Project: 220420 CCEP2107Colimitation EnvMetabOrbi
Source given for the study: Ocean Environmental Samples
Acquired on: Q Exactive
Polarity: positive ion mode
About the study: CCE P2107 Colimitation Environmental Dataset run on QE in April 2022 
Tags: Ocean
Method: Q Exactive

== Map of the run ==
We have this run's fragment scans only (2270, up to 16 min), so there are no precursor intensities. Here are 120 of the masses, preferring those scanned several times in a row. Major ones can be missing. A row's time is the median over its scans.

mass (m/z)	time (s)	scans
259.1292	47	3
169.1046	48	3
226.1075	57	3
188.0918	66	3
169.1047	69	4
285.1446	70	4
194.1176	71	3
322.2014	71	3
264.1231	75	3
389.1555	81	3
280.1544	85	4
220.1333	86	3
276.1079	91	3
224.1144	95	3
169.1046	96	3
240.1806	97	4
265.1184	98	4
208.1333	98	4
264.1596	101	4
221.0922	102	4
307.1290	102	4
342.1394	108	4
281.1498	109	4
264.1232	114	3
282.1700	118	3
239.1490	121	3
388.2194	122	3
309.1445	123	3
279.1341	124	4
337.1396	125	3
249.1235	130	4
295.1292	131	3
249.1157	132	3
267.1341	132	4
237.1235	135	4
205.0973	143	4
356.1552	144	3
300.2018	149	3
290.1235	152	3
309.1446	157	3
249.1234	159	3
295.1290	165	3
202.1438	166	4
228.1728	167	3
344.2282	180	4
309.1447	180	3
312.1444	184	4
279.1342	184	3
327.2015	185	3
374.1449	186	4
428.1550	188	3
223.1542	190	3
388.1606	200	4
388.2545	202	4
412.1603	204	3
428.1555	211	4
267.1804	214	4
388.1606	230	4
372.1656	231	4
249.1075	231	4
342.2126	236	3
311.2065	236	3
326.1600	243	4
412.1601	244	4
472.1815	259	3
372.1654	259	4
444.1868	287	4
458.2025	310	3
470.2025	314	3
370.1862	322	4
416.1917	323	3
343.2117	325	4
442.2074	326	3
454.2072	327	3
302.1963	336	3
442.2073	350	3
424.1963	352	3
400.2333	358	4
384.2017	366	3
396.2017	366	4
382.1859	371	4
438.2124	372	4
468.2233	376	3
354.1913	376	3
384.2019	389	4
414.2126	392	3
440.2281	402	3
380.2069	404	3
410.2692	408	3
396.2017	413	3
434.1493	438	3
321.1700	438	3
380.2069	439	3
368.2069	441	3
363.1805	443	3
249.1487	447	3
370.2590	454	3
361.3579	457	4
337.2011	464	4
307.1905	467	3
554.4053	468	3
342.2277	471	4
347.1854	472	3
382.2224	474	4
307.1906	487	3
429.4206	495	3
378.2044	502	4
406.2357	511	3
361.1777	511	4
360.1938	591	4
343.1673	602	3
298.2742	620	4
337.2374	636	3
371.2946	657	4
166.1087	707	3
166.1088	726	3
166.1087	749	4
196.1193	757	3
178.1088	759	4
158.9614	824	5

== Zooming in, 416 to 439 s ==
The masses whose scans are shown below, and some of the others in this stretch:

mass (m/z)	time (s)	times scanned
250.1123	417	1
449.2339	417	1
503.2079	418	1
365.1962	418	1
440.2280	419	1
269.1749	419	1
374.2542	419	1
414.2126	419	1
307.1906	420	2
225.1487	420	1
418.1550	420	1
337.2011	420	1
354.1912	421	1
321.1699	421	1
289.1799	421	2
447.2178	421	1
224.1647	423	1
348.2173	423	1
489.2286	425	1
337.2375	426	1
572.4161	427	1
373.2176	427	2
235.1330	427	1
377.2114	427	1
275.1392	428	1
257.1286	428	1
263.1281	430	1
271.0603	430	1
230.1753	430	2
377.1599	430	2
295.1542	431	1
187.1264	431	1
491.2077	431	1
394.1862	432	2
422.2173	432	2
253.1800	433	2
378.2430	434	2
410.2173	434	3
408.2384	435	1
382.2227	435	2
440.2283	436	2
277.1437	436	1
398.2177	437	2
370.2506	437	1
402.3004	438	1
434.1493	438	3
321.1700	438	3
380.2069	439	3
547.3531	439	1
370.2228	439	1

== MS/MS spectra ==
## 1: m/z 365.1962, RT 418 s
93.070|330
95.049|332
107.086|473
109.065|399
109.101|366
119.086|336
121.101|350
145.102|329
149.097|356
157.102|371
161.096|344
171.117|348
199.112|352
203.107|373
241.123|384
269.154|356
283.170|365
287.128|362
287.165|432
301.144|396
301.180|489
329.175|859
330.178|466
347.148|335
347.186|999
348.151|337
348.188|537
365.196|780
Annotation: C20H29O6+; most likely C20H28O6 as [M+H]+. No structure assigned.
Possible structures for C20H28O6 [M+H]+ (probability): C=C1C(C(C)C)=CC2(O)C3(C)CC(=O)OC4(C(O)C(C)CCC34O)C12O (36%) | Cinncassiol C2, CC(C)C1=CC(=O)C2(C)CC3(O)OC4(C(=O)C13C)C(O)C(C)CCC24O (5%) | other (59%)
Peak assignments: 93.070 C7H9+ | 95.049 C6H7O+ | 107.086 C8H11+ | 109.065 C7H9O+ | 109.101 C8H13+ | 119.086 C9H11+ | 149.097 C10H13O+ | 157.102 C12H13+ | 161.096 C11H13O+ | 171.117 C13H15+ | 199.112 C14H15O+ | 203.107 C13H15O2+ | 269.154 C18H21O2+ | 283.170 C19H23O2+ | 287.128 C17H19O4+ | 287.165 C18H23O3+ loss of C2H6O3 | 301.144 C18H21O4+ | 301.180 C19H25O3+ loss of CH2O2 + H2O | 329.175 C20H25O4+ loss of 2 H2O | 347.186 C20H27O5+ loss of H2O | 365.196 C20H29O6+ precursor

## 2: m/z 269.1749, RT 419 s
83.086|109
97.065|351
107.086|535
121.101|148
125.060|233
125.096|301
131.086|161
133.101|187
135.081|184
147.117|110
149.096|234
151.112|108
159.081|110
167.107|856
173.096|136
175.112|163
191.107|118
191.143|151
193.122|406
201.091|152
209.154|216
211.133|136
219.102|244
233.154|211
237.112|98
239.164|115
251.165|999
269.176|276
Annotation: The ion is C15H25O4+.
Peak assignments: 83.086 C6H11+ | 97.065 C6H9O+ | 107.086 C8H11+ | 125.060 C7H9O2+ | 125.096 C8H13O+ | 131.086 C10H11+ | 135.081 C9H11O+ | 147.117 C11H15+ | 149.096 C10H13O+ | 151.112 C10H15O+ | 167.107 C10H15O2+ | 173.096 C12H13O+ | 175.112 C12H15O+ | 191.107 C12H15O2+ | 191.143 C13H19O+ loss of C2H6O3 | 193.122 C12H17O2+ loss of C3H8O2 | 209.154 C13H21O2+ loss of C2H4O2 | 211.133 C12H19O3+ loss of C3H6O | 233.154 C15H21O2+ loss of 2 H2O | 239.164 C14H23O3+ loss of CH2O | 251.165 C15H23O3+ loss of H2O | 269.176 C15H25O4+ precursor

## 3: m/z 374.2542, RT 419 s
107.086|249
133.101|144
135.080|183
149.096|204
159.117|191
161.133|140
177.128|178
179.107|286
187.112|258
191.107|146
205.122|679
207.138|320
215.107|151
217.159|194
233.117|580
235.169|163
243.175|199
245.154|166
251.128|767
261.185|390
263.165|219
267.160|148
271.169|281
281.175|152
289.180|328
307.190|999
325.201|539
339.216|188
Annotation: C19H36NO6+; most likely C19H32O6 as [M+NH4]+. No structure assigned.
Peak assignments: 107.086 C8H11+ | 135.080 C9H11O+ | 149.096 C10H13O+ | 159.117 C12H15+ | 161.133 C12H17+ | 177.128 C12H17O+ | 179.107 C11H15O2+ | 187.112 C13H15O+ | 191.107 C12H15O2+ | 205.122 C13H17O2+ | 243.175 C17H23O+ | 245.154 C16H21O2+ | 261.185 C17H25O2+ | 263.165 C16H23O3+ | 271.169 C18H23O2+ | 281.175 C16H25O4+ | 289.180 C18H25O3+ | 307.190 C18H27O4+ | 325.201 C18H29O5+ | 339.216 C19H31O5+ loss of H2O + NH3

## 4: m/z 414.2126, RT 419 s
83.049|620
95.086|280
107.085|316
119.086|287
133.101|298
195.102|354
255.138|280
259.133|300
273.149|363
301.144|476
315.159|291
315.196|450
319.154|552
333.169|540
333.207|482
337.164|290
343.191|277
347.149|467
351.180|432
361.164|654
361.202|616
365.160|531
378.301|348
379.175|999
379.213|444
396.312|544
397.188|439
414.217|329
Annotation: C20H32NO8+; most likely C20H28O8 as [M+NH4]+. No structure assigned.
Peak assignments: 83.049 C5H7O+ | 95.086 C7H11+ | 107.085 C8H11+ | 119.086 C9H11+ | 195.102 C11H15O3+ | 255.138 C17H19O2+ | 273.149 C17H21O3+ | 301.144 C18H21O4+ | 315.159 C19H23O4+ | 319.154 C18H23O5+ | 333.169 C19H25O5+ | 337.164 C18H25O6+ loss of C2H7NO2 | 347.149 C19H23O6+ | 351.180 C19H27O6+ loss of CH5NO2 | 361.164 C20H25O6+ loss of 2 H2O + NH3 | 365.160 C19H25O7+ | 379.175 C20H27O7+ loss of H2O + NH3 | 414.217 C20H32NO8+ precursor

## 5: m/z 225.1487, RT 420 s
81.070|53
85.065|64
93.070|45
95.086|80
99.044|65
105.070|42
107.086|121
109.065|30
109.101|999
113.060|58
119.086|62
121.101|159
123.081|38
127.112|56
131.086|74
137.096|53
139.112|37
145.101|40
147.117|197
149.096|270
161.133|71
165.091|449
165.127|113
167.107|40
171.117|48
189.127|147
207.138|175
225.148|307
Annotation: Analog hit: 7-methylidene-10-oxo-4-propan-2-ylundec-5-enoic acid | C=C(C=CC(CCC(=O)O)C(C)C)CCC(C)=O | [M+H]+ | delta -28.0313 | -C2H4. Likely C13H20O3, observed as [M+H]+. Treat the relationship as a lead only.
Peak assignments: 81.070 C6H9+ | 85.065 C5H9O+ | 93.070 C7H9+ | 95.086 C7H11+ | 99.044 C5H7O2+ | 105.070 C8H9+ | 107.086 C8H11+ | 109.065 C7H9O+ | 109.101 C8H13+ | 113.060 C6H9O2+ | 119.086 C9H11+ | 123.081 C8H11O+ | 127.112 C8H15O+ loss of C5H6O2 | 131.086 C10H11+ | 137.096 C9H13O+ loss of C4H8O2 | 139.112 C9H15O+ loss of C4H6O2 | 147.117 C11H15+ loss of C2H6O3 | 149.096 C10H13O+ loss of C3H8O2 | 161.133 C12H17+ loss of CH2O2 + H2O | 165.091 C10H13O2+ loss of C3H8O | 165.127 C11H17O+ loss of C2H4O2 | 167.107 C10H15O2+ loss of C3H6O | 171.117 C13H15+ loss of 3 H2O | 189.127 C13H17O+ loss of 2 H2O | 207.138 C13H19O2+ loss of H2O | 225.148 C13H21O3+ precursor

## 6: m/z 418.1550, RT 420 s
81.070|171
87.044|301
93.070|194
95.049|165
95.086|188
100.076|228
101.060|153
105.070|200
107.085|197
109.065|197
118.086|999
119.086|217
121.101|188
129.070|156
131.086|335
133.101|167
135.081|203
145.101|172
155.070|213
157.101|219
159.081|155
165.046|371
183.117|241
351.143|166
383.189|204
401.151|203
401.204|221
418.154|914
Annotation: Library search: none. No confident formula. By mass alone: 157.101 C12H13+, 155.070 C8H11O3+, 135.081 C9H11O+, 131.086 C10H11+, 129.070 C10H9+, 119.086 C9H11+, 118.086 C5H12NO2+, 109.065 C7H9O+, 107.085 C8H11+, 105.070 C8H9+, 101.060 C5H9O2+, 100.076 C5H10NO+, 95.086 C7H11+, 95.049 C6H7O+, 93.070 C7H9+, 87.044 C4H7O2+, 81.070 C6H9+.

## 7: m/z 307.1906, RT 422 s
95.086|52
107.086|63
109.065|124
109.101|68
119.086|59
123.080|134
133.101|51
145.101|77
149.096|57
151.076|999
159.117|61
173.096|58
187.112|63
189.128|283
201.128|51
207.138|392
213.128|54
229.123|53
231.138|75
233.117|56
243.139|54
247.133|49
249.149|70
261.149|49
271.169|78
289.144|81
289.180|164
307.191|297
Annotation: The ion is C18H27O4+.
Peak assignments: 95.086 C7H11+ | 107.086 C8H11+ | 109.065 C7H9O+ | 109.101 C8H13+ | 119.086 C9H11+ | 123.080 C8H11O+ | 149.096 C10H13O+ | 151.076 C9H11O2+ | 159.117 C12H15+ | 173.096 C12H13O+ | 187.112 C13H15O+ | 189.128 C13H17O+ | 201.128 C14H17O+ | 207.138 C13H19O2+ | 213.128 C15H17O+ | 229.123 C15H17O2+ | 231.138 C15H19O2+ loss of C3H8O2 | 233.117 C14H17O3+ loss of C4H10O | 243.139 C16H19O2+ | 247.133 C15H19O3+ loss of C3H8O | 249.149 C15H21O3+ loss of C3H6O | 261.149 C16H21O3+ loss of C2H6O | 271.169 C18H23O2+ loss of 2 H2O | 289.180 C18H25O3+ loss of H2O | 307.191 C18H27O4+ precursor

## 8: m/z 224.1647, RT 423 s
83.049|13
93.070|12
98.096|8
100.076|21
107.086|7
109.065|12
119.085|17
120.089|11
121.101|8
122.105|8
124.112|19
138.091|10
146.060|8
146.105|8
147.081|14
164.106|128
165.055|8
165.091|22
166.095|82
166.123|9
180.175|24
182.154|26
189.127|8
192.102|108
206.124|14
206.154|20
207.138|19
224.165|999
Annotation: The ion is C13H22NO2+.
Peak assignments: 83.049 C5H7O+ | 93.070 C7H9+ | 98.096 C6H12N+ | 100.076 C5H10NO+ | 107.086 C8H11+ | 109.065 C7H9O+ | 119.085 C9H11+ | 124.112 C8H14N+ | 138.091 C8H12NO+ loss of C5H10O | 147.081 C10H11O+ | 164.106 C10H14NO+ loss of C3H8O | 165.091 C10H13O2+ loss of C3H9N | 166.123 C10H16NO+ loss of C3H6O | 180.175 C12H22N+ loss of CO2 | 182.154 C11H20NO+ loss of C2H2O | 189.127 C13H17O+ loss of H2O + NH3 | 206.154 C13H20NO+ loss of H2O | 207.138 C13H19O2+ loss of NH3 | 224.165 C13H22NO2+ precursor

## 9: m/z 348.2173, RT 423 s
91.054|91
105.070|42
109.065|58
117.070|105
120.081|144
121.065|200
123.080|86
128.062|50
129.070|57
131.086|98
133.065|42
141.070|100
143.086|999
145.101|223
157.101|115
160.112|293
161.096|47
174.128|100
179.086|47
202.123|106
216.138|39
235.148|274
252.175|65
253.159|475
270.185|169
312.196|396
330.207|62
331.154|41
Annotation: The ion is C20H30NO4+.
Peak assignments: 91.054 C7H7+ | 105.070 C8H9+ | 109.065 C7H9O+ | 117.070 C9H9+ | 120.081 C8H10N+ | 121.065 C8H9O+ | 123.080 C8H11O+ | 129.070 C10H9+ | 131.086 C10H11+ | 133.065 C9H9O+ | 141.070 C11H9+ | 143.086 C11H11+ | 157.101 C12H13+ | 160.112 C11H14N+ | 161.096 C11H13O+ | 174.128 C12H16N+ | 179.086 C14H11+ | 202.123 C13H16NO+ | 235.148 C18H19+ | 252.175 C18H22N+ | 253.159 C18H21O+ | 270.185 C18H24NO+ loss of C2H6O3 | 312.196 C20H26NO2+ loss of 2 H2O | 330.207 C20H28NO3+ loss of H2O

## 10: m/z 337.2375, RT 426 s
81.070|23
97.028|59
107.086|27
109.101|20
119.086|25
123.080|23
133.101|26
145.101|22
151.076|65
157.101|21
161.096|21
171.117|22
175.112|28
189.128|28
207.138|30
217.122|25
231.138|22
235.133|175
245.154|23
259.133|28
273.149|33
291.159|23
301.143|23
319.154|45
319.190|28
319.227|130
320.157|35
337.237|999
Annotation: The ion is C20H33O4+.
Peak assignments: 81.070 C6H9+ | 97.028 C5H5O2+ | 107.086 C8H11+ | 109.101 C8H13+ | 119.086 C9H11+ | 123.080 C8H11O+ | 151.076 C9H11O2+ | 157.101 C12H13+ | 161.096 C11H13O+ | 171.117 C13H15+ | 175.112 C12H15O+ | 189.128 C13H17O+ | 207.138 C13H19O2+ | 235.133 C14H19O3+ | 319.227 C20H31O3+ loss of H2O | 337.237 C20H33O4+ precursor

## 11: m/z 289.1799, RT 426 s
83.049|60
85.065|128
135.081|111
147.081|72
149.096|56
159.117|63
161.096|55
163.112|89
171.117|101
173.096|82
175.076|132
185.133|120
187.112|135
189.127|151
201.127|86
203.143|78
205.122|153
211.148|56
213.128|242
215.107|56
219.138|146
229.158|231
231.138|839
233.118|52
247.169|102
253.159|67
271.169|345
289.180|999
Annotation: The ion is C18H25O3+.
Peak assignments: 83.049 C5H7O+ | 85.065 C5H9O+ | 135.081 C9H11O+ | 147.081 C10H11O+ | 149.096 C10H13O+ | 159.117 C12H15+ | 161.096 C11H13O+ | 163.112 C11H15O+ | 171.117 C13H15+ | 173.096 C12H13O+ | 175.076 C11H11O2+ | 185.133 C14H17+ | 187.112 C13H15O+ | 189.127 C13H17O+ | 201.127 C14H17O+ loss of C4H8O2 | 203.143 C14H19O+ loss of C4H6O2 | 205.122 C13H17O2+ loss of C5H8O | 211.148 C16H19+ loss of C2H6O3 | 213.128 C15H17O+ loss of C3H8O2 | 215.107 C14H15O2+ loss of C4H10O | 219.138 C14H19O2+ loss of C4H6O | 229.158 C16H21O+ loss of C2H4O2 | 231.138 C15H19O2+ loss of C3H6O | 233.118 C14H17O3+ loss of C4H8 | 247.169 C16H23O2+ loss of C2H2O | 253.159 C18H21O+ loss of 2 H2O | 271.169 C18H23O2+ loss of H2O | 289.180 C18H25O3+ precursor

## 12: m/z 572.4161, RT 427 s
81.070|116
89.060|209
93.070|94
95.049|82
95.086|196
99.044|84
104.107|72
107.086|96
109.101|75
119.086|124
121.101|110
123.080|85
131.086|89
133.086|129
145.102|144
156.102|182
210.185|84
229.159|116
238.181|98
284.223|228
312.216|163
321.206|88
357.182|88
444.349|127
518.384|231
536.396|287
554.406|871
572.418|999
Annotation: C31H58NO8+; most likely C31H57NO8 as [M+H]+. No structure assigned.
Peak assignments: 81.070 C6H9+ | 93.070 C7H9+ | 95.049 C6H7O+ | 95.086 C7H11+ | 99.044 C5H7O2+ | 104.107 C5H14NO+ | 107.086 C8H11+ | 109.101 C8H13+ | 119.086 C9H11+ | 123.080 C8H11O+ | 131.086 C10H11+ | 156.102 C8H14NO2+ | 210.185 C13H24NO+ | 229.159 C16H21O+ | 238.181 C14H24NO2+ | 284.223 C16H30NO3+ | 312.216 C17H30NO4+ | 444.349 C28H46NO3+ | 518.384 C31H52NO5+ loss of 3 H2O | 536.396 C31H54NO6+ loss of 2 H2O | 554.406 C31H56NO7+ loss of H2O | 572.418 C31H58NO8+ precursor

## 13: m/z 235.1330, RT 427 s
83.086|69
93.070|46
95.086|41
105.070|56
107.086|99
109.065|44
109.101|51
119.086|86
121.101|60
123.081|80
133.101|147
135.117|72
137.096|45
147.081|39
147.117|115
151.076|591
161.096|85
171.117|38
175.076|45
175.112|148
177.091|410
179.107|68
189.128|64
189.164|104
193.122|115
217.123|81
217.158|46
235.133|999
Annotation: The ion is C14H19O3+.
Peak assignments: 83.086 C6H11+ | 93.070 C7H9+ | 95.086 C7H11+ | 105.070 C8H9+ | 107.086 C8H11+ | 109.065 C7H9O+ | 109.101 C8H13+ | 119.086 C9H11+ | 123.081 C8H11O+ | 135.117 C10H15+ | 137.096 C9H13O+ loss of C5H6O2 | 147.081 C10H11O+ loss of C4H8O2 | 147.117 C11H15+ loss of C3H4O3 | 151.076 C9H11O2+ loss of C5H8O | 161.096 C11H13O+ loss of C3H6O2 | 171.117 C13H15+ loss of CH2O2 + H2O | 175.076 C11H11O2+ loss of C3H8O | 175.112 C12H15O+ loss of C2H4O2 | 177.091 C11H13O2+ loss of C3H6O | 179.107 C11H15O2+ loss of C3H4O | 189.128 C13H17O+ loss of CH2O2 | 193.122 C12H17O2+ loss of C2H2O | 217.123 C14H17O2+ loss of H2O | 235.133 C14H19O3+ precursor

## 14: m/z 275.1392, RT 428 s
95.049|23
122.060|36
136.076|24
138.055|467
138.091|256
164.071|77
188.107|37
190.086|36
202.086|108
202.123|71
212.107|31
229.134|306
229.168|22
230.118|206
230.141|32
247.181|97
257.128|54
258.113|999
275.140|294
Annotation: C15H19N2O3+; most likely C15H18N2O3 as [M+H]+. No structure assigned.
Peak assignments: 138.055 C7H8NO2+ | 138.091 C8H12NO+ | 164.071 C9H10NO2+ | 202.086 C12H12NO2+ loss of C3H7NO | 202.123 C13H16NO+ loss of C2H3NO2 | 229.134 C14H17N2O+ loss of CH2O2 | 230.118 C14H16NO2+ loss of CH3NO | 257.128 C15H17N2O2+ loss of H2O | 258.113 C15H16NO3+ loss of NH3 | 275.140 C15H19N2O3+ precursor

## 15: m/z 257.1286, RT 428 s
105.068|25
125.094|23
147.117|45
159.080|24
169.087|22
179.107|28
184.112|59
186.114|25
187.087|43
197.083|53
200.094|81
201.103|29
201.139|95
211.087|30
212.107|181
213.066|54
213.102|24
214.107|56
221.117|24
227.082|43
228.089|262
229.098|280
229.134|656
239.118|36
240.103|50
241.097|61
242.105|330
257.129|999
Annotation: Comes out with scan 14, and the two masses fit one molecule, C15H18N2O3, as [M+H]+ there and [M+H-H2O]+ here. So this ion is probably C15H17N2O2+.
Peak assignments: 147.117 C11H15+ | 179.107 C11H15O2+ loss of C4H2N2 | 184.112 C13H14N+ loss of C2H3NO2 | 187.087 C11H11N2O+ loss of C4H6O | 200.094 C12H12N2O+• | 201.103 C12H13N2O+ loss of C3H4O | 201.139 C13H17N2+ loss of C2O2 | 211.087 C13H11N2O+ loss of C2H6O | 212.107 C14H14NO+ loss of CH3NO | 213.066 C12H9N2O2+ loss of C3H8 | 227.082 C13H11N2O2+ loss of C2H6 | 228.089 C13H12N2O2+• | 229.134 C14H17N2O+ loss of CO | 239.118 C15H15N2O+ loss of H2O | 240.103 C15H14NO2+ loss of NH3 | 241.097 C14H13N2O2+ loss of CH4 | 242.105 C14H14N2O2+• | 257.129 C15H17N2O2+ precursor

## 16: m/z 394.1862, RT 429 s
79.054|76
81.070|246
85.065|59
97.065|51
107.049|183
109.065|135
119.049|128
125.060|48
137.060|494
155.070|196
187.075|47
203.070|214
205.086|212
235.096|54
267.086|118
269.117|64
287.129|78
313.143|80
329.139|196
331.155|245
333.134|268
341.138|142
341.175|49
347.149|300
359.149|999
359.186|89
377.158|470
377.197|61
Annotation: C20H28NO7+; most likely C20H24O7 as [M+NH4]+. No structure assigned.
Peak assignments: 79.054 C6H7+ | 81.070 C6H9+ | 85.065 C5H9O+ | 97.065 C6H9O+ | 107.049 C7H7O+ | 109.065 C7H9O+ | 119.049 C8H7O+ | 125.060 C7H9O2+ | 137.060 C8H9O2+ | 155.070 C8H11O3+ | 187.075 C12H11O2+ | 203.070 C12H11O3+ | 205.086 C12H13O3+ | 235.096 C13H15O4+ | 267.086 C13H15O6+ | 269.117 C17H17O3+ | 287.129 C17H19O4+ | 313.143 C19H21O4+ | 329.139 C19H21O5+ | 331.155 C19H23O5+ loss of CH5NO2 | 333.134 C18H21O6+ loss of C2H7NO | 341.138 C20H21O5+ loss of 2 H2O + NH3 | 347.149 C19H23O6+ loss of CH5NO | 359.149 C20H23O6+ loss of H2O + NH3

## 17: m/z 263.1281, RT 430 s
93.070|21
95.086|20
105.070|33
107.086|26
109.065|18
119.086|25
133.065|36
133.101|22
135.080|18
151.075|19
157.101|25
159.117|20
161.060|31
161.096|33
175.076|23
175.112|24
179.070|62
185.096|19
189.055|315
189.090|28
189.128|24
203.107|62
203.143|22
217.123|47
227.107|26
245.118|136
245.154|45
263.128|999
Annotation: The ion is C15H19O4+.
Peak assignments: 93.070 C7H9+ | 95.086 C7H11+ | 105.070 C8H9+ | 107.086 C8H11+ | 109.065 C7H9O+ | 119.086 C9H11+ | 133.065 C9H9O+ | 135.080 C9H11O+ | 151.075 C9H11O2+ | 157.101 C12H13+ | 159.117 C12H15+ | 161.060 C10H9O2+ | 161.096 C11H13O+ | 175.076 C11H11O2+ loss of C4H8O2 | 175.112 C12H15O+ loss of C3H4O3 | 179.070 C10H11O3+ loss of C5H8O | 185.096 C13H13O+ loss of C2H6O3 | 189.055 C11H9O3+ loss of C4H10O | 189.090 C12H13O2+ loss of C3H6O2 | 189.128 C13H17O+ loss of C2H2O3 | 203.107 C13H15O2+ loss of C2H4O2 | 217.123 C14H17O2+ loss of CH2O2 | 227.107 C15H15O2+ loss of 2 H2O | 245.118 C15H17O3+ loss of H2O | 263.128 C15H19O4+ precursor

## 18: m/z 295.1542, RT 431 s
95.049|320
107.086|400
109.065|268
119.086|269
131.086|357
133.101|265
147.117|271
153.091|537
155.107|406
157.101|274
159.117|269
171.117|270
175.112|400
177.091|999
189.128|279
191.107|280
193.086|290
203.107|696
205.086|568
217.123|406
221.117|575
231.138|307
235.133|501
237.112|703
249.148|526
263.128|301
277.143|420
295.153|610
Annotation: The ion is C16H23O5+.
Peak assignments: 95.049 C6H7O+ | 107.086 C8H11+ | 109.065 C7H9O+ | 119.086 C9H11+ | 131.086 C10H11+ | 147.117 C11H15+ | 153.091 C9H13O2+ | 155.107 C9H15O2+ | 157.101 C12H13+ | 159.117 C12H15+ | 171.117 C13H15+ | 175.112 C12H15O+ | 177.091 C11H13O2+ | 189.128 C13H17O+ | 191.107 C12H15O2+ | 193.086 C11H13O3+ | 203.107 C13H15O2+ loss of C3H8O3 | 205.086 C12H13O3+ loss of C4H10O2 | 217.123 C14H17O2+ loss of C2H6O3 | 221.117 C13H17O3+ loss of C3H6O2 | 231.138 C15H19O2+ loss of CH2O2 + H2O | 235.133 C14H19O3+ loss of C2H4O2 | 237.112 C13H17O4+ loss of C3H6O | 249.148 C15H21O3+ loss of CH2O2 | 263.128 C15H19O4+ loss of CH4O | 295.153 C16H23O5+ precursor

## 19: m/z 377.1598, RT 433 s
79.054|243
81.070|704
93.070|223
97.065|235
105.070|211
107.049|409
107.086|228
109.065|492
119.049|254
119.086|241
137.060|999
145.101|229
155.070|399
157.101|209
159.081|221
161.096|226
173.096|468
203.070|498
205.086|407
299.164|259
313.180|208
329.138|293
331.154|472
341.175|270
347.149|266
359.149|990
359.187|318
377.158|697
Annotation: Elutes with scan 16, and the two masses fit one molecule, C20H24O7, as [M+NH4]+ there and [M+H]+ here. That would make the ion C20H25O7+.
Peak assignments: 79.054 C6H7+ | 81.070 C6H9+ | 93.070 C7H9+ | 97.065 C6H9O+ | 105.070 C8H9+ | 107.049 C7H7O+ | 107.086 C8H11+ | 109.065 C7H9O+ | 119.049 C8H7O+ | 119.086 C9H11+ | 137.060 C8H9O2+ | 155.070 C8H11O3+ | 157.101 C12H13+ | 159.081 C11H11O+ | 161.096 C11H13O+ | 173.096 C12H13O+ | 203.070 C12H11O3+ | 205.086 C12H13O3+ | 299.164 C19H23O3+ loss of CH2O4 | 329.138 C19H21O5+ loss of CH4O2 | 331.154 C19H23O5+ loss of CH2O2 | 347.149 C19H23O6+ loss of CH2O | 359.149 C20H23O6+ loss of H2O | 377.158 C20H25O7+ precursor

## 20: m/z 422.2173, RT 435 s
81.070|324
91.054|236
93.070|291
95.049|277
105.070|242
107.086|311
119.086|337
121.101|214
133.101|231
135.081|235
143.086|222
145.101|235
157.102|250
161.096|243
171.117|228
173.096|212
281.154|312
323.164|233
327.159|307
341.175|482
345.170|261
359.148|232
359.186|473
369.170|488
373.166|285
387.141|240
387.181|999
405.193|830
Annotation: C22H32NO7+; most likely C22H28O7 as [M+NH4]+. No structure assigned.
Peak assignments: 81.070 C6H9+ | 91.054 C7H7+ | 93.070 C7H9+ | 95.049 C6H7O+ | 105.070 C8H9+ | 107.086 C8H11+ | 119.086 C9H11+ | 135.081 C9H11O+ | 143.086 C11H11+ | 157.102 C12H13+ | 161.096 C11H13O+ | 171.117 C13H15+ | 173.096 C12H13O+ | 281.154 C19H21O2+ | 323.164 C21H23O3+ | 327.159 C20H23O4+ | 341.175 C21H25O4+ | 345.170 C20H25O5+ loss of C2H7NO2 | 359.148 C20H23O6+ | 359.186 C21H27O5+ loss of CH5NO2 | 369.170 C22H25O5+ loss of 2 H2O + NH3 | 373.166 C21H25O6+ | 387.181 C22H27O6+ loss of H2O + NH3

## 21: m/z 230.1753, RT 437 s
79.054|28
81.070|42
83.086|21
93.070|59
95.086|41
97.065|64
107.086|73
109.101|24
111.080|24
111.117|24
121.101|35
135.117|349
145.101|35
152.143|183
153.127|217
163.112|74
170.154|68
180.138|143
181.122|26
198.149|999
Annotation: C12H24NO3+; most likely C12H23NO3 as [M+H]+. No structure assigned. Class: Fatty Acyls.
Peak assignments: 81.070 C6H9+ | 93.070 C7H9+ | 95.086 C7H11+ | 97.065 C6H9O+ | 107.086 C8H11+ | 135.117 C10H15+ | 152.143 C10H18N+ loss of C2H6O3 | 153.127 C10H17O+ loss of C2H7NO2 | 163.112 C11H15O+ | 170.154 C10H20NO+ loss of C2H4O2 | 180.138 C11H18NO+ | 198.149 C11H20NO2+ loss of CH4O

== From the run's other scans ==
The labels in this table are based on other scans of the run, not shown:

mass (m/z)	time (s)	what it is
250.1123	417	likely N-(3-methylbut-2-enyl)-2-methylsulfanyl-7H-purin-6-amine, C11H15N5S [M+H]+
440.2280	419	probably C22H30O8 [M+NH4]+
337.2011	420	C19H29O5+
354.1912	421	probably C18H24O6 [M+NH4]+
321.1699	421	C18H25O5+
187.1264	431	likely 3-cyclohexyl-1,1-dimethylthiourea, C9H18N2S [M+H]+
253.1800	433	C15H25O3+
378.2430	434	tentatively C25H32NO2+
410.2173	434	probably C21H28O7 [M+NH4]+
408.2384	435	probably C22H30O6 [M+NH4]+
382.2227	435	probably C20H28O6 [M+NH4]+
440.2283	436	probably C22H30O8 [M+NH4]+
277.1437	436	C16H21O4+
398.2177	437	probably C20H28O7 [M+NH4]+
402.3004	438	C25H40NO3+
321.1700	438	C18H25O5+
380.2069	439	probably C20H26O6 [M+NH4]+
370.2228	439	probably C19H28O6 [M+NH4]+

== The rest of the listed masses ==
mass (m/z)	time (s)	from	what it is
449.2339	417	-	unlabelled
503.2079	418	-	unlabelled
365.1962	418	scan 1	probably C20H28O6 [M+H]+
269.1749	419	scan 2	C15H25O4+
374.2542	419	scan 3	probably C19H32O6 [M+NH4]+
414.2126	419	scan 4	probably C20H28O8 [M+NH4]+
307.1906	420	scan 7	C18H27O4+
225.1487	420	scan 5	probably C13H20O3 [M+H]+
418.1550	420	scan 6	unlabelled
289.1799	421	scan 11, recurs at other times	C18H25O3+ (perhaps background, or a peak's tail)
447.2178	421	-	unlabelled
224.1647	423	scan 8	C13H22NO2+
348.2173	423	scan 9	C20H30NO4+
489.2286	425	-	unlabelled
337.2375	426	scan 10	C20H33O4+
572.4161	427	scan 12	probably C31H57NO8 [M+H]+
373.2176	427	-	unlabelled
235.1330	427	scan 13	C14H19O3+
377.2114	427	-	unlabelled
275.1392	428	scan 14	probably C15H18N2O3 [M+H]+
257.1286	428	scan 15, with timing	probably [M+H-H2O]+ of the molecule that gives 275.1392 (C15H18N2O3)
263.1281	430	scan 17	C15H19O4+
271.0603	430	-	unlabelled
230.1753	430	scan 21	probably C12H23NO3 [M+H]+
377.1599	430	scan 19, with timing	probably [M+H]+ of the molecule that gives 394.1862 (C20H24O7)
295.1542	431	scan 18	C16H23O5+
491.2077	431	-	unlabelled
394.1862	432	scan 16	probably C20H24O7 [M+NH4]+
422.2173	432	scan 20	probably C22H28O7 [M+NH4]+
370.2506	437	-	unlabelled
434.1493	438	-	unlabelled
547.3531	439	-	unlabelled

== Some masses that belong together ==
- At 428 s, 2 masses probably come from one molecule, C15H18N2O3: 275.1392 [M+H]+ and 257.1286 [M+H-H2O]+.
- At 432 s, 2 masses probably come from one molecule, C20H24O7: 394.1862 [M+NH4]+ and 377.1599 [M+H]+.